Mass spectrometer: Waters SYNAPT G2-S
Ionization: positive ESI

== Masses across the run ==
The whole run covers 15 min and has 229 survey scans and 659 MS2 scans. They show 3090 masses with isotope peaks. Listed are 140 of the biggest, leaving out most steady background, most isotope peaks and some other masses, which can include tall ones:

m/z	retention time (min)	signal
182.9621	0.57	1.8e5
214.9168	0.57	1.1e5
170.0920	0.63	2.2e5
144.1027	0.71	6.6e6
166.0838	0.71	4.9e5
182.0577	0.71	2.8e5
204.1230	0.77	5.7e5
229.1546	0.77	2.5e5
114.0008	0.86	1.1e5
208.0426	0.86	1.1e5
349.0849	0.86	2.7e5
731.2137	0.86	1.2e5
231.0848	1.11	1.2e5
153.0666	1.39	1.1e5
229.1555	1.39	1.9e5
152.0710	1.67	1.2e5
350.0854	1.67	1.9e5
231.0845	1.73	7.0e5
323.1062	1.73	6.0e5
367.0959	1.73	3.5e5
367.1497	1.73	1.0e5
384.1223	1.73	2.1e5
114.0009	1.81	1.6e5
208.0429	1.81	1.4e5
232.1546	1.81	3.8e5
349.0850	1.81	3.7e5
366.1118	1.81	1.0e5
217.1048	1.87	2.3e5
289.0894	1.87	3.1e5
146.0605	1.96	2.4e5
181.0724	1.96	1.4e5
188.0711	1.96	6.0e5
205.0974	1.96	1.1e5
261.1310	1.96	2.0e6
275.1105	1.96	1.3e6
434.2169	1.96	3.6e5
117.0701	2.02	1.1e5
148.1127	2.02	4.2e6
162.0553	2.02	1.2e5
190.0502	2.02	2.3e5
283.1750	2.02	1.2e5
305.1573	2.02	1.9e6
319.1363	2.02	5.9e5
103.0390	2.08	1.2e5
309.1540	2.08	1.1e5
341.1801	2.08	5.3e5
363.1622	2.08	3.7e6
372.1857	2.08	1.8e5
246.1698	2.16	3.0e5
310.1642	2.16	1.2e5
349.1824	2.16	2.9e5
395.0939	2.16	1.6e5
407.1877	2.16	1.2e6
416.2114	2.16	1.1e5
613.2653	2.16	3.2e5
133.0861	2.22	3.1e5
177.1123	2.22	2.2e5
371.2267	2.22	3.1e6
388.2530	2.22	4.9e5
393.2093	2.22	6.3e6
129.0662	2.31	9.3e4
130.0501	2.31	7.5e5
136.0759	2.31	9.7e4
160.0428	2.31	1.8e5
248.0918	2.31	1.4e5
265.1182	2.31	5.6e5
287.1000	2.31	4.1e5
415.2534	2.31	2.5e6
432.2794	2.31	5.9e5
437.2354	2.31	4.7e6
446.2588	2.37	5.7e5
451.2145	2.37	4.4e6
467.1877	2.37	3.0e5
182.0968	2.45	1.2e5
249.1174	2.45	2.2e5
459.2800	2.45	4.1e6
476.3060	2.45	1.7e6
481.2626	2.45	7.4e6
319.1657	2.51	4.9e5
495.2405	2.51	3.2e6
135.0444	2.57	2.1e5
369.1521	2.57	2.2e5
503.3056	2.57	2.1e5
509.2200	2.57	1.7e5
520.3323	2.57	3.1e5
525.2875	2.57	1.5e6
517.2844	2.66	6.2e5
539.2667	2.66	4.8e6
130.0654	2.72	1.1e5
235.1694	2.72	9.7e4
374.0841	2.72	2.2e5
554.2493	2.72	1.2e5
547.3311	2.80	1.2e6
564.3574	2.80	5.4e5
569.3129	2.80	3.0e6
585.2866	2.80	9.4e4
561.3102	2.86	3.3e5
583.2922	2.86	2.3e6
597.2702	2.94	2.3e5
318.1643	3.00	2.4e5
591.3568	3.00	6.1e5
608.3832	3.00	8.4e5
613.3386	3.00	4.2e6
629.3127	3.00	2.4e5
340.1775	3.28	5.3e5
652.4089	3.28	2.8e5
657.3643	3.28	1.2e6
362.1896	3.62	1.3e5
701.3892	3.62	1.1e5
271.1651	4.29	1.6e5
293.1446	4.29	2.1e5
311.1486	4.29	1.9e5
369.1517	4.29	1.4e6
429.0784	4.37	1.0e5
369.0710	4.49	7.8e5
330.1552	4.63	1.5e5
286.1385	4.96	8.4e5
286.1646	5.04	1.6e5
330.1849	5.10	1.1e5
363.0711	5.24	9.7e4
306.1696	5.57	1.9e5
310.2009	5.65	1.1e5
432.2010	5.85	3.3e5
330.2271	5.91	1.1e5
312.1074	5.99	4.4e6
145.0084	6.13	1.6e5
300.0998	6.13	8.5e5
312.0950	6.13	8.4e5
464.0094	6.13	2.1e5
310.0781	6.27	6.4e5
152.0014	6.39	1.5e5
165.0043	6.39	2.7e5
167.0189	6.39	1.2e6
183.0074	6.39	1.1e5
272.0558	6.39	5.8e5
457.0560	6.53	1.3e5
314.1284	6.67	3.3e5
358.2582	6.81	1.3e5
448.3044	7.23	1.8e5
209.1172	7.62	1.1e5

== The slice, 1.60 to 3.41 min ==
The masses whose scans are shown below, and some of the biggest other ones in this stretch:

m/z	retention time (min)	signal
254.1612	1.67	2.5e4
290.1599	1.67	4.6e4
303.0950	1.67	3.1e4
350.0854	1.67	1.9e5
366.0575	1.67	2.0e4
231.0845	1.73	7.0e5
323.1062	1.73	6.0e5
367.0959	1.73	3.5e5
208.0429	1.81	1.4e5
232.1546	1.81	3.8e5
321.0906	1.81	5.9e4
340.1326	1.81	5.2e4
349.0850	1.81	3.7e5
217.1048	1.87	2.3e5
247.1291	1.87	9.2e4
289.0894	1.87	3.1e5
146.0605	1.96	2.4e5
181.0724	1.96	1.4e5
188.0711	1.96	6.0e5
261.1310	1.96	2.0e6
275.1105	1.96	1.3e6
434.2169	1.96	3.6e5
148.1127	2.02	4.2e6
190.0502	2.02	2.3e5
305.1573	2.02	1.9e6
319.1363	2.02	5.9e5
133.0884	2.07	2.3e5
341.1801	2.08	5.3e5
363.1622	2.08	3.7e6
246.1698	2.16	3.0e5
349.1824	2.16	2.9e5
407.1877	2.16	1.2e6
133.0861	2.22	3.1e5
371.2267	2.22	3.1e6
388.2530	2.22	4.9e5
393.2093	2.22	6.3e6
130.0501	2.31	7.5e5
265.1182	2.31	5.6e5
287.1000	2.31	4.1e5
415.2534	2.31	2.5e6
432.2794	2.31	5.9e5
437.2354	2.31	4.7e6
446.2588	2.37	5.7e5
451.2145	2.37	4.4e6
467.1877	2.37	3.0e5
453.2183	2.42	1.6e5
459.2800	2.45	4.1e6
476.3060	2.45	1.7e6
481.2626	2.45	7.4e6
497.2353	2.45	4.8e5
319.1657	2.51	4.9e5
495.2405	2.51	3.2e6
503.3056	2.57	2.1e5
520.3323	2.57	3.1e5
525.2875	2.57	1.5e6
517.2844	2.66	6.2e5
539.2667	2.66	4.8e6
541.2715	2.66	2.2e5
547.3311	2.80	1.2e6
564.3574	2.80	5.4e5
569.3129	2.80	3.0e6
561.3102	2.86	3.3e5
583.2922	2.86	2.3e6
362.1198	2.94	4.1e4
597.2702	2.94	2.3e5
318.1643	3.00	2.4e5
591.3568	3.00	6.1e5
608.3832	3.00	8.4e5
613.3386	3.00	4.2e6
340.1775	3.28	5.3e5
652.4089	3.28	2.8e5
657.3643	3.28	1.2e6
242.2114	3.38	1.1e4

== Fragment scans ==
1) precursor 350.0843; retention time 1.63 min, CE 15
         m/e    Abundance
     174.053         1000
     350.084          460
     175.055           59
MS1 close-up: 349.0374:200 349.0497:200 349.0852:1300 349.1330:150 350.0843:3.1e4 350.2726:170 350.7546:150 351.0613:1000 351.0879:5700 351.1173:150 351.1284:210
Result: Losses from the precursor: C6H8O6 to 174.053. [M+Na]+ of C14H17NO8; probably Acetaminophen glucuronide, CC(=O)Nc1ccc(OC2OC(C(=O)O)C(O)C(O)C2O)cc1 or a near isomer. Estimated probability 0.80.
Candidates for C14H17NO8 [M+Na]+, with the chance of each: Acetaminophen glucuronide, CC(=O)Nc1ccc(OC2OC(C(=O)O)C(O)C(O)C2O)cc1: 0.48; not listed: 0.52

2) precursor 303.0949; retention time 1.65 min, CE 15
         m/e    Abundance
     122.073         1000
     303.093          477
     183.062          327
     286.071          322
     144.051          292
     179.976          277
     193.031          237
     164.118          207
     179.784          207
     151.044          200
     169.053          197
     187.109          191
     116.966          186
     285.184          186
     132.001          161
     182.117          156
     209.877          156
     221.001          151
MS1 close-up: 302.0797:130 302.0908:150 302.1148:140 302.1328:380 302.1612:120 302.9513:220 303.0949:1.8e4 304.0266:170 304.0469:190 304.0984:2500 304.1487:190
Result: No annotation.

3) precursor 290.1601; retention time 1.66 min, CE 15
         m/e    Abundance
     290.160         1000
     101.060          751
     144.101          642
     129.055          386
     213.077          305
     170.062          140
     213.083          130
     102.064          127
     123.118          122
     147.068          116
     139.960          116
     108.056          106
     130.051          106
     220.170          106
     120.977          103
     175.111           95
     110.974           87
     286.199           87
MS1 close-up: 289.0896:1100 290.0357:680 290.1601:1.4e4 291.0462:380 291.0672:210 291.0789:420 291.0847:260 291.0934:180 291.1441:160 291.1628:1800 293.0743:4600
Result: Losses from the precursor: C6H10O4 to 144.101. Tentative composition C13H24NO6+. This scan alone may not settle the call. Estimated probability 0.80.

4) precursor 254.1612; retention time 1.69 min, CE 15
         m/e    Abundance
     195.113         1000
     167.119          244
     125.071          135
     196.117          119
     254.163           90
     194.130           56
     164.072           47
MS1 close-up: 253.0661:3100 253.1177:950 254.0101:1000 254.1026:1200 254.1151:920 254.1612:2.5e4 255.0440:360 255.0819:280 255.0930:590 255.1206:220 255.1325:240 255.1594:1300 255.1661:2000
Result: [M+H]+ of C11H19N5O2; a weak lead is Verpacamide A, NC(N)=NCCCC1NC(=O)C2CCCN2C1=O or something close to it. Estimated probability 0.65.

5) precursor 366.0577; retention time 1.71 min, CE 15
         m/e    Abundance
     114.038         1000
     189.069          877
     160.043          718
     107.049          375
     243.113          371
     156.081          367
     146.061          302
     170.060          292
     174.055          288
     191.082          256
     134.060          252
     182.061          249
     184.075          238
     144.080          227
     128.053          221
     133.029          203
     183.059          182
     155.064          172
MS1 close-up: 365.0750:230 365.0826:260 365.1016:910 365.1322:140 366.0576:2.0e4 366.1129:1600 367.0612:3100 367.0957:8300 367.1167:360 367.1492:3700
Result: Comes out with scan 1, and the two masses fit one molecule, C14H17NO8, as [M+Na]+ there and [M+K]+ here. The ion is then C14H17KNO8+.

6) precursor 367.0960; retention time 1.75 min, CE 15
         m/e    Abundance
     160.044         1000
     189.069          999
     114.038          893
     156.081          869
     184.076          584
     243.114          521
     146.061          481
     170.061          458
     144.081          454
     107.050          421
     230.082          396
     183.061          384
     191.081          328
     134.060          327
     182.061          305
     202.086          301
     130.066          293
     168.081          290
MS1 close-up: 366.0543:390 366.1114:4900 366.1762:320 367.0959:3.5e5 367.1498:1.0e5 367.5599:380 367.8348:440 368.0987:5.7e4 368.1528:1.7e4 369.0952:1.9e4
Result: Fragments with one fitting formula: 156.081 C11H10N+, 144.081 C10H10N+, 130.066 C9H8N+. Often a marker: 130.066 (indole methylene); isomers are possible. Ranked ion formulas (unconfirmed): C16H19N2O6S+, score 0.31.

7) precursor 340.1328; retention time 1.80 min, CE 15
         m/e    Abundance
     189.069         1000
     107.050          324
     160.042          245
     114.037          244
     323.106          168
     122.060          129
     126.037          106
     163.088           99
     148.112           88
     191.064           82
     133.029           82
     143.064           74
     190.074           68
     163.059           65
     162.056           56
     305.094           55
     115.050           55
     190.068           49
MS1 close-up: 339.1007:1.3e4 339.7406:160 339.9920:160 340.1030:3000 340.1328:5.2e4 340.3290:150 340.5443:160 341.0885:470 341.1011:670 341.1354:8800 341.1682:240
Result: Losses from the precursor: NH3 to 323.106. [M+H]+ of C15H21N3O4S; best candidate, uncertain: CC1(C)SC(CNC(=O)C(N)c2ccc(O)cc2)NC1C(=O)O. Estimated probability 0.58. Class: Carboxylic acids and derivatives.
Candidates for C15H21N3O4S [M+H]+, with the chance of each: CC1(C)SC(CNC(=O)C(N)c2ccc(O)cc2)NC1C(=O)O: 0.58; not listed: 0.42

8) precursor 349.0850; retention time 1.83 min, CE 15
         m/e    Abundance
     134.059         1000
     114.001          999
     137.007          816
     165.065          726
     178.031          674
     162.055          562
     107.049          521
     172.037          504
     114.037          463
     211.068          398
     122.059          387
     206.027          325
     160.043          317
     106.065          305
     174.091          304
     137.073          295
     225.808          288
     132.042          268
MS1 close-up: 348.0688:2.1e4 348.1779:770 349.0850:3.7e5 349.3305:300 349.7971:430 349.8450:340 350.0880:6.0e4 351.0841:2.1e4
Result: Ion C16H17N2O5S+, likely [M+H]+ of C16H16N2O5S; structure open. This scan alone may not settle the call. Estimated probability 0.90.

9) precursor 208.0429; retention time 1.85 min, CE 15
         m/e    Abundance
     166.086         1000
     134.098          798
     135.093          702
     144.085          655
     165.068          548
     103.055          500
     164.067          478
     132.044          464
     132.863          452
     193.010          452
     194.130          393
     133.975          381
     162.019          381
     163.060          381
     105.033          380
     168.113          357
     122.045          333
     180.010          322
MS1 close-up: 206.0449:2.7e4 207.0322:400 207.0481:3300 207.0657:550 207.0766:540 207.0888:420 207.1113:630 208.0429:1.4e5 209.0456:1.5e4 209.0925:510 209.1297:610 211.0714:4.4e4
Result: Fragments with one fitting formula: 103.055 C8H7+.

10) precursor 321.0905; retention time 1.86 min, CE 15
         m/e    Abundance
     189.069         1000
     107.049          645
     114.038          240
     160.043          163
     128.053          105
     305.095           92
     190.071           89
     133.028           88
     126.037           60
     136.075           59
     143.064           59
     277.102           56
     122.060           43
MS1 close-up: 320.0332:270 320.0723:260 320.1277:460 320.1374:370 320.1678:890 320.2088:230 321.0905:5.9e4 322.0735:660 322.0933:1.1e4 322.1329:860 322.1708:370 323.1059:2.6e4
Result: Ranked ion formulas (unconfirmed): C15H17N2O4S+, score 0.75. If right, neutral C15H16N2O4S, [M+H]+. Under C15H17N2O4S+: peaks explained: 189.069 C7H13N2O2S+, 114.038 C5H8NS+, 107.049 C7H7O+.

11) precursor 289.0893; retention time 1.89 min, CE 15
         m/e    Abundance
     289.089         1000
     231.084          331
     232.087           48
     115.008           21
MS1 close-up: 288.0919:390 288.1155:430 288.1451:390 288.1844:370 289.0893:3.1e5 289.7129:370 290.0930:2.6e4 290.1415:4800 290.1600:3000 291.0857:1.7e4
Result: Tentative composition C10H18NaO8+. This scan alone may not settle the call. Estimated probability 0.79.

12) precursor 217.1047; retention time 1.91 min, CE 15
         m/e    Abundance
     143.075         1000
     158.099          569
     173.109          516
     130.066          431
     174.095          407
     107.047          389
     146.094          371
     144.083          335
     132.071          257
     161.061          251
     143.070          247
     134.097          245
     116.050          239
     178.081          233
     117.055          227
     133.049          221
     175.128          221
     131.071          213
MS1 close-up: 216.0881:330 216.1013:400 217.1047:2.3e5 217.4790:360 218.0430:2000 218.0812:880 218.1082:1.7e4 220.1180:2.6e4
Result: No confident match or formula.

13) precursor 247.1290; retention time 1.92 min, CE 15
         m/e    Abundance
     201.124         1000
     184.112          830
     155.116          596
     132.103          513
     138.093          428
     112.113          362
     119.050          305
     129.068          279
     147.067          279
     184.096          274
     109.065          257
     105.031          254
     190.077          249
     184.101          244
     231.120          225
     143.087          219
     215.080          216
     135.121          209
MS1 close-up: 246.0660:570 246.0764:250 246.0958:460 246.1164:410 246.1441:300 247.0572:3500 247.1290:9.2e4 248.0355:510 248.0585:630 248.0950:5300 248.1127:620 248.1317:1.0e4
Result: Losses from the precursor: CH2O2 to 201.124. Tentative composition C10H19N2O5+. This scan alone may not settle the call. Some main peaks are unassigned, so the spectrum may be mixed.

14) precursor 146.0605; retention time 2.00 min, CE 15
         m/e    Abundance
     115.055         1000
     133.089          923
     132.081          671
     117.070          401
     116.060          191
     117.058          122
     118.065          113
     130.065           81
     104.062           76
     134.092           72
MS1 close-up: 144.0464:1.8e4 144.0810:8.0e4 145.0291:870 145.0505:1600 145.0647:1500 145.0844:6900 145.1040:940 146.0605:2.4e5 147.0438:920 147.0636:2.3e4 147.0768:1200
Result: Losses from the precursor: CO to 118.065. Tentative composition C9H8NO+. Some main peaks are unassigned, so the spectrum may be mixed.

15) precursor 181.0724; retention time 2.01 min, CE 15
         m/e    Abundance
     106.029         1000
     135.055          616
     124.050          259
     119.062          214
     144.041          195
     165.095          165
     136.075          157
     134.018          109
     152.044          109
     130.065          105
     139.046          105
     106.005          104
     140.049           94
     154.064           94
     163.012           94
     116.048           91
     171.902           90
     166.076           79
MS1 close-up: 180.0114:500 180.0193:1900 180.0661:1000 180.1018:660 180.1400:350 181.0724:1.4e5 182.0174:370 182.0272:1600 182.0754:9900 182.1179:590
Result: Peaks explained: 124.050 C5H6N3O+, 106.029 C6H4NO+. Tentative composition C7H9N4O2+. Estimated probability 0.86.
Candidates for C7H8N4O2 [M+H]+, with the chance of each: Theophylline, Cn1c(=O)c2[nH]cnc2n(C)c1=O: 0.07; Cn1c2ncnc-2c(O)n(C)c1=O: 0.04; not listed: 0.89

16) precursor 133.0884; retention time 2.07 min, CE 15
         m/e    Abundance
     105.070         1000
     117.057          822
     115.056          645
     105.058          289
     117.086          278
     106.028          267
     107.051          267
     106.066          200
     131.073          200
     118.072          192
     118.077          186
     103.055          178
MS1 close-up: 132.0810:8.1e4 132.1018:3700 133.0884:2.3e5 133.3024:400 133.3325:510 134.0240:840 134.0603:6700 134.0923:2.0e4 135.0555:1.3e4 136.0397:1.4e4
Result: Losses from the precursor: C2H4 to 105.058. Fragments with one fitting formula: 106.066 C7H8N+, 105.070 C8H9+, 103.055 C8H7+.

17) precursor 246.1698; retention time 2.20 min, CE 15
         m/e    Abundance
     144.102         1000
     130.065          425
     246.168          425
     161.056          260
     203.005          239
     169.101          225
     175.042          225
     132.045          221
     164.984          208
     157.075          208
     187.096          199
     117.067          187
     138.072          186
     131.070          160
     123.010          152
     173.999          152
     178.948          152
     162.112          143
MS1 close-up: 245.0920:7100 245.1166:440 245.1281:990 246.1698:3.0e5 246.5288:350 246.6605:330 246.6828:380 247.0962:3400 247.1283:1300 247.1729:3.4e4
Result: Losses from the precursor: C3H9N to 187.096. Fragment formulas: 187.096 C9H15O4+, 162.112 C7H16NO3+, 144.102 C7H14NO2+, 130.065 C9H8N+. Tentative composition C12H24NO4+.

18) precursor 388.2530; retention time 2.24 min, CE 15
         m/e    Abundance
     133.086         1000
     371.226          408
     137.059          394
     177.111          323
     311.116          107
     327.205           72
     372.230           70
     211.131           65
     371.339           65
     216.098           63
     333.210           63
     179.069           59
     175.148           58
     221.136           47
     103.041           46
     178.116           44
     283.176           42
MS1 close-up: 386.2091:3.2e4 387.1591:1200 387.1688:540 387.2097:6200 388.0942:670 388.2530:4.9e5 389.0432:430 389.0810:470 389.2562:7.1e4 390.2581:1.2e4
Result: Losses from the precursor: NH3 to 371.226. Likely Octaethylene glycol, OCCOCCOCCOCCOCCOCCOCCOCCO (C16H34O9, [M+NH4]+). Estimated probability 0.83.
Candidates for C16H34O9 [M+NH4]+, with the chance of each: Octaethylene glycol, OCCOCCOCCOCCOCCOCCOCCOCCO: 0.83; not listed: 0.17

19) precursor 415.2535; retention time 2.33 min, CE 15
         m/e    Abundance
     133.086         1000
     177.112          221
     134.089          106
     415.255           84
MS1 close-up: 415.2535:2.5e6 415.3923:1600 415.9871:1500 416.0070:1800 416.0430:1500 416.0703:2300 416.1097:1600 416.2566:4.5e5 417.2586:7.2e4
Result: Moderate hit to Nonaethylene glycol, OCCOCCOCCOCCOCCOCCOCCOCCOCCO; C18H38O10 as [M+H]+. The formula is firmer than the structure.

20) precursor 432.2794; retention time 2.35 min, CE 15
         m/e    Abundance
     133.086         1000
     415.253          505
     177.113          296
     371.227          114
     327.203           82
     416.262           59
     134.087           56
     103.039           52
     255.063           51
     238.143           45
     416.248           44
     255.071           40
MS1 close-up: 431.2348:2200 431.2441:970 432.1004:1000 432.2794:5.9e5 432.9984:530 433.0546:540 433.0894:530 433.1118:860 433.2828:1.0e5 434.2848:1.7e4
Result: Comes out with scan 19, and together they fit one molecule, C18H38O10, as [M+H]+ there and [M+NH4]+ here. Losses from the precursor: NH3 to 415.253. Likely Nonaethylene glycol, OCCOCCOCCOCCOCCOCCOCCOCCOCCO (C18H38O10, [M+NH4]+). Estimated probability 0.88.
Candidates for C18H38O10 [M+NH4]+, with the chance of each: Nonaethylene glycol, OCCOCCOCCOCCOCCOCCOCCOCCOCCO: 0.88; not listed: 0.12

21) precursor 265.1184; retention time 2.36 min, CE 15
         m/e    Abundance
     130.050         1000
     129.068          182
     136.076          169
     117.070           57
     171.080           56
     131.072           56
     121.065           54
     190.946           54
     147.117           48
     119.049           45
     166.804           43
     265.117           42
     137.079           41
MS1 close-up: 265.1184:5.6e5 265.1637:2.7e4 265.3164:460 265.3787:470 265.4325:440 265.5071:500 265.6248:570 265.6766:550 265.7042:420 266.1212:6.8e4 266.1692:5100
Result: Losses from the precursor: C5H7NO3 to 136.076. Likely Phenylacetylglutamine, NC(=O)CCC(NC(=O)Cc1ccccc1)C(=O)O (C13H16N2O4, [M+H]+). Estimated probability 0.78.
Candidates for C13H16N2O4 [M+H]+, with the chance of each: Phenylacetylglutamine, NC(=O)CCC(NC(=O)Cc1ccccc1)C(=O)O: 0.78; not listed: 0.22

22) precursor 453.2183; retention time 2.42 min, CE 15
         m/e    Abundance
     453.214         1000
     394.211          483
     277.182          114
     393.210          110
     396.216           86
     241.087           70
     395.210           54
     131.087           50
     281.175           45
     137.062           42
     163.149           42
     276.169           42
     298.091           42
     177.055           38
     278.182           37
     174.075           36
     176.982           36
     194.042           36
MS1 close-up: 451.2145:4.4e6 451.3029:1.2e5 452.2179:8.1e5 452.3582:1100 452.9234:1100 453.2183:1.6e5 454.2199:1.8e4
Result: Fragments with one fitting formula: 163.149 C12H19+, 131.087 C10H11+.

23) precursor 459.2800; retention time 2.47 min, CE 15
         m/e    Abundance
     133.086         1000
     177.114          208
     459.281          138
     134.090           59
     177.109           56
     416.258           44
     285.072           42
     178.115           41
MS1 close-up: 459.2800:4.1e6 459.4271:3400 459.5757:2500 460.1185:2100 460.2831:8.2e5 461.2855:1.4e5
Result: [M+H]+ of C20H42O11; best candidate, uncertain: decaethylene glycol, OCCOCCOCCOCCOCCOCCOCCOCCOCCOCCO. Estimated probability 0.52.
Candidates for C20H42O11 [M+H]+, with the chance of each: decaethylene glycol, OCCOCCOCCOCCOCCOCCOCCOCCOCCOCCO: 0.52; not listed: 0.48

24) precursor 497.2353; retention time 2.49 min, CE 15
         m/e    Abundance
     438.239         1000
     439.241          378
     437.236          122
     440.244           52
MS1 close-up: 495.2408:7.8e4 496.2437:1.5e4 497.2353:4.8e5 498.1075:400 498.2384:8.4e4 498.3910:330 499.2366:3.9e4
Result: Composition C20H42KO11+; not identified further. Another ion of the same compound would help confirm this.

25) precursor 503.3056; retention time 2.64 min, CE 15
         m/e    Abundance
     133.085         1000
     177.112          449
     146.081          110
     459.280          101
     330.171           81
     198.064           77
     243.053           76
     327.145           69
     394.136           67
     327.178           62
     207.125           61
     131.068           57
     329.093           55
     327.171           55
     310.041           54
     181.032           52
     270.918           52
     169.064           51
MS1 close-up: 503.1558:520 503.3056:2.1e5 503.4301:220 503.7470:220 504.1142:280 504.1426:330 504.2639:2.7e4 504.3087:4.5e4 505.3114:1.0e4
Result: Likely undecaethylene glycol, OCCOCCOCCOCCOCCOCCOCCOCCOCCOCCOCCO (C22H46O12, [M+H]+). Estimated probability 0.83.
Candidates for C22H46O12 [M+H]+, with the chance of each: undecaethylene glycol, OCCOCCOCCOCCOCCOCCOCCOCCOCCOCCOCCO: 0.83; not listed: 0.17

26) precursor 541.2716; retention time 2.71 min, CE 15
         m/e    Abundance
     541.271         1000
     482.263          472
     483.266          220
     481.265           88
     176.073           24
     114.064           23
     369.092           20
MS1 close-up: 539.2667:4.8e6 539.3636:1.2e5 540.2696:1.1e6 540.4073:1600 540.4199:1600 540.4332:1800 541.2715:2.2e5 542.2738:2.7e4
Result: Ranked ion formulas (unconfirmed): C21H41N4O12+, score 0.09.

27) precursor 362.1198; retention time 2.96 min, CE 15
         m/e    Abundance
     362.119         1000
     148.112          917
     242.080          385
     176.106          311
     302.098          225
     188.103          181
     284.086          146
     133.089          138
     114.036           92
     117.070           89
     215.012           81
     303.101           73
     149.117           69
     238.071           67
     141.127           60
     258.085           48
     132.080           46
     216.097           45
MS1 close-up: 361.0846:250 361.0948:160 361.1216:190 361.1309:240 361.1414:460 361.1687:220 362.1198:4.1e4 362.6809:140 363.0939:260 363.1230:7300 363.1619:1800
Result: Losses from the precursor: C2H4O2 to 302.098. Fragments with one fitting formula: 117.070 C9H9+.

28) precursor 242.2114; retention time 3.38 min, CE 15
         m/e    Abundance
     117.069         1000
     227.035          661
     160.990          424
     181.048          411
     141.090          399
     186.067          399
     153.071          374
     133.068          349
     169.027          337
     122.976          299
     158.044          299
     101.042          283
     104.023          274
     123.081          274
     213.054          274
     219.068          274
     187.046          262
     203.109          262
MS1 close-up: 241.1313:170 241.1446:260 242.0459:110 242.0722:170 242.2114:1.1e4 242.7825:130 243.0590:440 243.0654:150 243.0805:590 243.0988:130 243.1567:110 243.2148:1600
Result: Assigned product ions: 141.090 C8H13O2+, 123.081 C8H11O+. Tentative composition C14H28NO2+. Some main peaks are unassigned, so the spectrum may be mixed.

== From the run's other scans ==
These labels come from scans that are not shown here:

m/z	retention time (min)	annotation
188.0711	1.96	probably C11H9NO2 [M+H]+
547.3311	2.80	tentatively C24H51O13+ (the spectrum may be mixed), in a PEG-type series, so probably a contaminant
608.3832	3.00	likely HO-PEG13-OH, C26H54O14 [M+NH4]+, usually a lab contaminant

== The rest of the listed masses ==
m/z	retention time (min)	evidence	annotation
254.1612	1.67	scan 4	tentatively Verpacamide A or an isomer, C11H19N5O2 [M+H]+
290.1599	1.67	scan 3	tentatively C13H24NO6+
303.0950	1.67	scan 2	not assigned
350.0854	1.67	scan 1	likely Acetaminophen glucuronide or an isomer, C14H17NO8 [M+Na]+
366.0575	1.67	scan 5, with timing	probably [M+K]+ of the molecule that gives 350.0854 (likely Acetaminophen glucuronide or an isomer)
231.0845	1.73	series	probably an ethoxylated polymer, one of a series 44.026 Da apart in neutral mass
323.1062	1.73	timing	probably [M+H-NH3]+ of the molecule that gives 340.1326 (tentatively CC1(C)SC(CNC(=O)C(N)c2ccc(O)cc2)NC1C(=O)O)
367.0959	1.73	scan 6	not assigned
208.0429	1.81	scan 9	not assigned
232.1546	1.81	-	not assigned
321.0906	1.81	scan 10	not assigned
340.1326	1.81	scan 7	tentatively CC1(C)SC(CNC(=O)C(N)c2ccc(O)cc2)NC1C(=O)O, C15H21N3O4S [M+H]+
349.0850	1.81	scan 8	probably C16H16N2O5S [M+H]+
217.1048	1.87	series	probably an ethoxylated polymer, one of a series 44.026 Da apart in neutral mass
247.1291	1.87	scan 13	tentatively C10H19N2O5+ (the spectrum may be mixed)
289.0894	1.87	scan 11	tentatively C10H18NaO8+
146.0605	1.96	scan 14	tentatively C9H8NO+ (the spectrum may be mixed)
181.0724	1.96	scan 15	tentatively C7H9N4O2+
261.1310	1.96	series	probably an ethoxylated polymer, one of a series 44.026 Da apart in neutral mass
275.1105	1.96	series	probably an ethoxylated polymer, one of a series 44.026 Da apart in neutral mass
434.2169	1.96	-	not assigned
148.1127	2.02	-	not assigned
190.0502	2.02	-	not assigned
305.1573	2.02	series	probably an ethoxylated polymer, one of a series 44.026 Da apart in neutral mass
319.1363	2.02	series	probably an ethoxylated polymer, one of a series 44.026 Da apart in neutral mass
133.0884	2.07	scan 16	not assigned
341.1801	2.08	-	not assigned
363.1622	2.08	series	probably an ethoxylated polymer, one of a series 44.026 Da apart in neutral mass
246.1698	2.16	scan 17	tentatively C12H24NO4+
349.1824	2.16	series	probably an ethoxylated polymer, one of a series 44.026 Da apart in neutral mass
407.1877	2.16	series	probably an ethoxylated polymer, one of a series 44.026 Da apart in neutral mass
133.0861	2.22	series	probably an ethoxylated polymer, one of a series 44.026 Da apart in neutral mass
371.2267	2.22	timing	probably [M+H]+ of the molecule that gives 388.2530 (likely Octaethylene glycol), usually a lab contaminant
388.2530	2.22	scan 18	likely Octaethylene glycol, C16H34O9 [M+NH4]+, usually a lab contaminant
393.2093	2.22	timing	probably [M+Na]+ of the molecule that gives 388.2530 (likely Octaethylene glycol), usually a lab contaminant
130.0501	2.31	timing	probably an in-source fragment of the molecule that gives 265.1182 (likely Phenylacetylglutamine)
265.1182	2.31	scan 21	likely Phenylacetylglutamine, C13H16N2O4 [M+H]+
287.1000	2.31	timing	probably [M+Na]+ of the molecule that gives 265.1182 (likely Phenylacetylglutamine)
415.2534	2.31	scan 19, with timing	probably [M+H]+ of the molecule that gives 432.2794 (likely Nonaethylene glycol), usually a lab contaminant
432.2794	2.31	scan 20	likely Nonaethylene glycol, C18H38O10 [M+NH4]+, usually a lab contaminant
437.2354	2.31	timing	probably [M+Na]+ of the molecule that gives 432.2794 (likely Nonaethylene glycol), usually a lab contaminant
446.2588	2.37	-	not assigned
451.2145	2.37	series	probably an ethoxylated polymer, one of a series 44.026 Da apart in neutral mass
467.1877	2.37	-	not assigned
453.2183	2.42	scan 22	not assigned
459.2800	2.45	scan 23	tentatively decaethylene glycol, C20H42O11 [M+H]+, usually a lab contaminant
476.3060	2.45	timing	probably [M+NH4]+ of the molecule that gives 459.2800 (tentatively decaethylene glycol), usually a lab contaminant
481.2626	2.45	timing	probably [M+Na]+ of the molecule that gives 459.2800 (tentatively decaethylene glycol), usually a lab contaminant
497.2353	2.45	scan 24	probably C20H42KO11+
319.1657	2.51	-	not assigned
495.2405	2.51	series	probably an ethoxylated polymer, one of a series 44.026 Da apart in neutral mass
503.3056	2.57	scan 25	likely undecaethylene glycol, C22H46O12 [M+H]+, usually a lab contaminant
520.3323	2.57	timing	probably [M+NH4]+ of the molecule that gives 503.3056 (likely undecaethylene glycol), usually a lab contaminant
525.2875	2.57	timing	probably [M+Na]+ of the molecule that gives 503.3056 (likely undecaethylene glycol), usually a lab contaminant
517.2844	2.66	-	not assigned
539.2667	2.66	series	probably an ethoxylated polymer, one of a series 44.026 Da apart in neutral mass
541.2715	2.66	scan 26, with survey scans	probably an isotope peak of 539.2667
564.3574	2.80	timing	probably [M+NH4]+ of the molecule that gives 547.3311 (tentatively C24H50O13), in a PEG-type series, so probably a contaminant
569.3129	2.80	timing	probably [M+Na]+ of the molecule that gives 547.3311 (tentatively C24H50O13), in a PEG-type series, so probably a contaminant
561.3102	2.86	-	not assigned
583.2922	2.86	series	probably an ethoxylated polymer, one of a series 44.026 Da apart in neutral mass
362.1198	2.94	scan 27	not assigned
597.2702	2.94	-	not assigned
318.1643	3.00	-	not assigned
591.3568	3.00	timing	probably [M+H]+ of the molecule that gives 608.3832 (likely HO-PEG13-OH), usually a lab contaminant
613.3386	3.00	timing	probably [M+Na]+ of the molecule that gives 608.3832 (likely HO-PEG13-OH), usually a lab contaminant
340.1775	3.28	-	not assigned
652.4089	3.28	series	probably an ethoxylated polymer, one of a series 44.026 Da apart in neutral mass
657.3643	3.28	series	probably an ethoxylated polymer, one of a series 44.026 Da apart in neutral mass
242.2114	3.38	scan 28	tentatively C14H28NO2+ (the spectrum may be mixed)

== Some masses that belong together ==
- At 1.67 min, 2 masses probably come from one molecule, likely Acetaminophen glucuronide or an isomer (C14H17NO8): 350.0854 [M+Na]+ and 366.0575 [M+K]+.
- At 1.81 min, 2 masses probably come from one molecule, tentatively CC1(C)SC(CNC(=O)C(N)c2ccc(O)cc2)NC1C(=O)O (C15H21N3O4S): 340.1326 [M+H]+ and 323.1062 [M+H-NH3]+.
- At 2.22 min, 3 masses probably come from one molecule, likely Octaethylene glycol (C16H34O9), usually a lab contaminant: 388.2530 [M+NH4]+, 371.2267 [M+H]+ and 393.2093 [M+Na]+.
- At 2.31 min, 3 masses probably come from one molecule, likely Nonaethylene glycol (C18H38O10), usually a lab contaminant: 432.2794 [M+NH4]+, 415.2534 [M+H]+ and 437.2354 [M+Na]+.
- At 2.31 min, 3 masses probably come from one molecule, likely Phenylacetylglutamine (C13H16N2O4): 265.1182 [M+H]+, 287.1000 [M+Na]+ and 130.0501 fragment.
- At 2.45 min, 3 masses probably come from one molecule, tentatively decaethylene glycol (C20H42O11), usually a lab contaminant: 459.2800 [M+H]+, 481.2626 [M+Na]+ and 476.3060 [M+NH4]+.
- At 2.57 min, 3 masses probably come from one molecule, likely undecaethylene glycol (C22H46O12), usually a lab contaminant: 503.3056 [M+H]+, 525.2875 [M+Na]+ and 520.3323 [M+NH4]+.
- At 2.80 min, 3 masses probably come from one molecule, C24H50O13, in a PEG-type series, so probably a contaminant: 547.3311 [M+H]+, 569.3129 [M+Na]+ and 564.3574 [M+NH4]+.
- At 3.00 min, 3 masses probably come from one molecule, likely HO-PEG13-OH (C26H54O14), usually a lab contaminant: 608.3832 [M+NH4]+, 591.3568 [M+H]+ and 613.3386 [M+Na]+.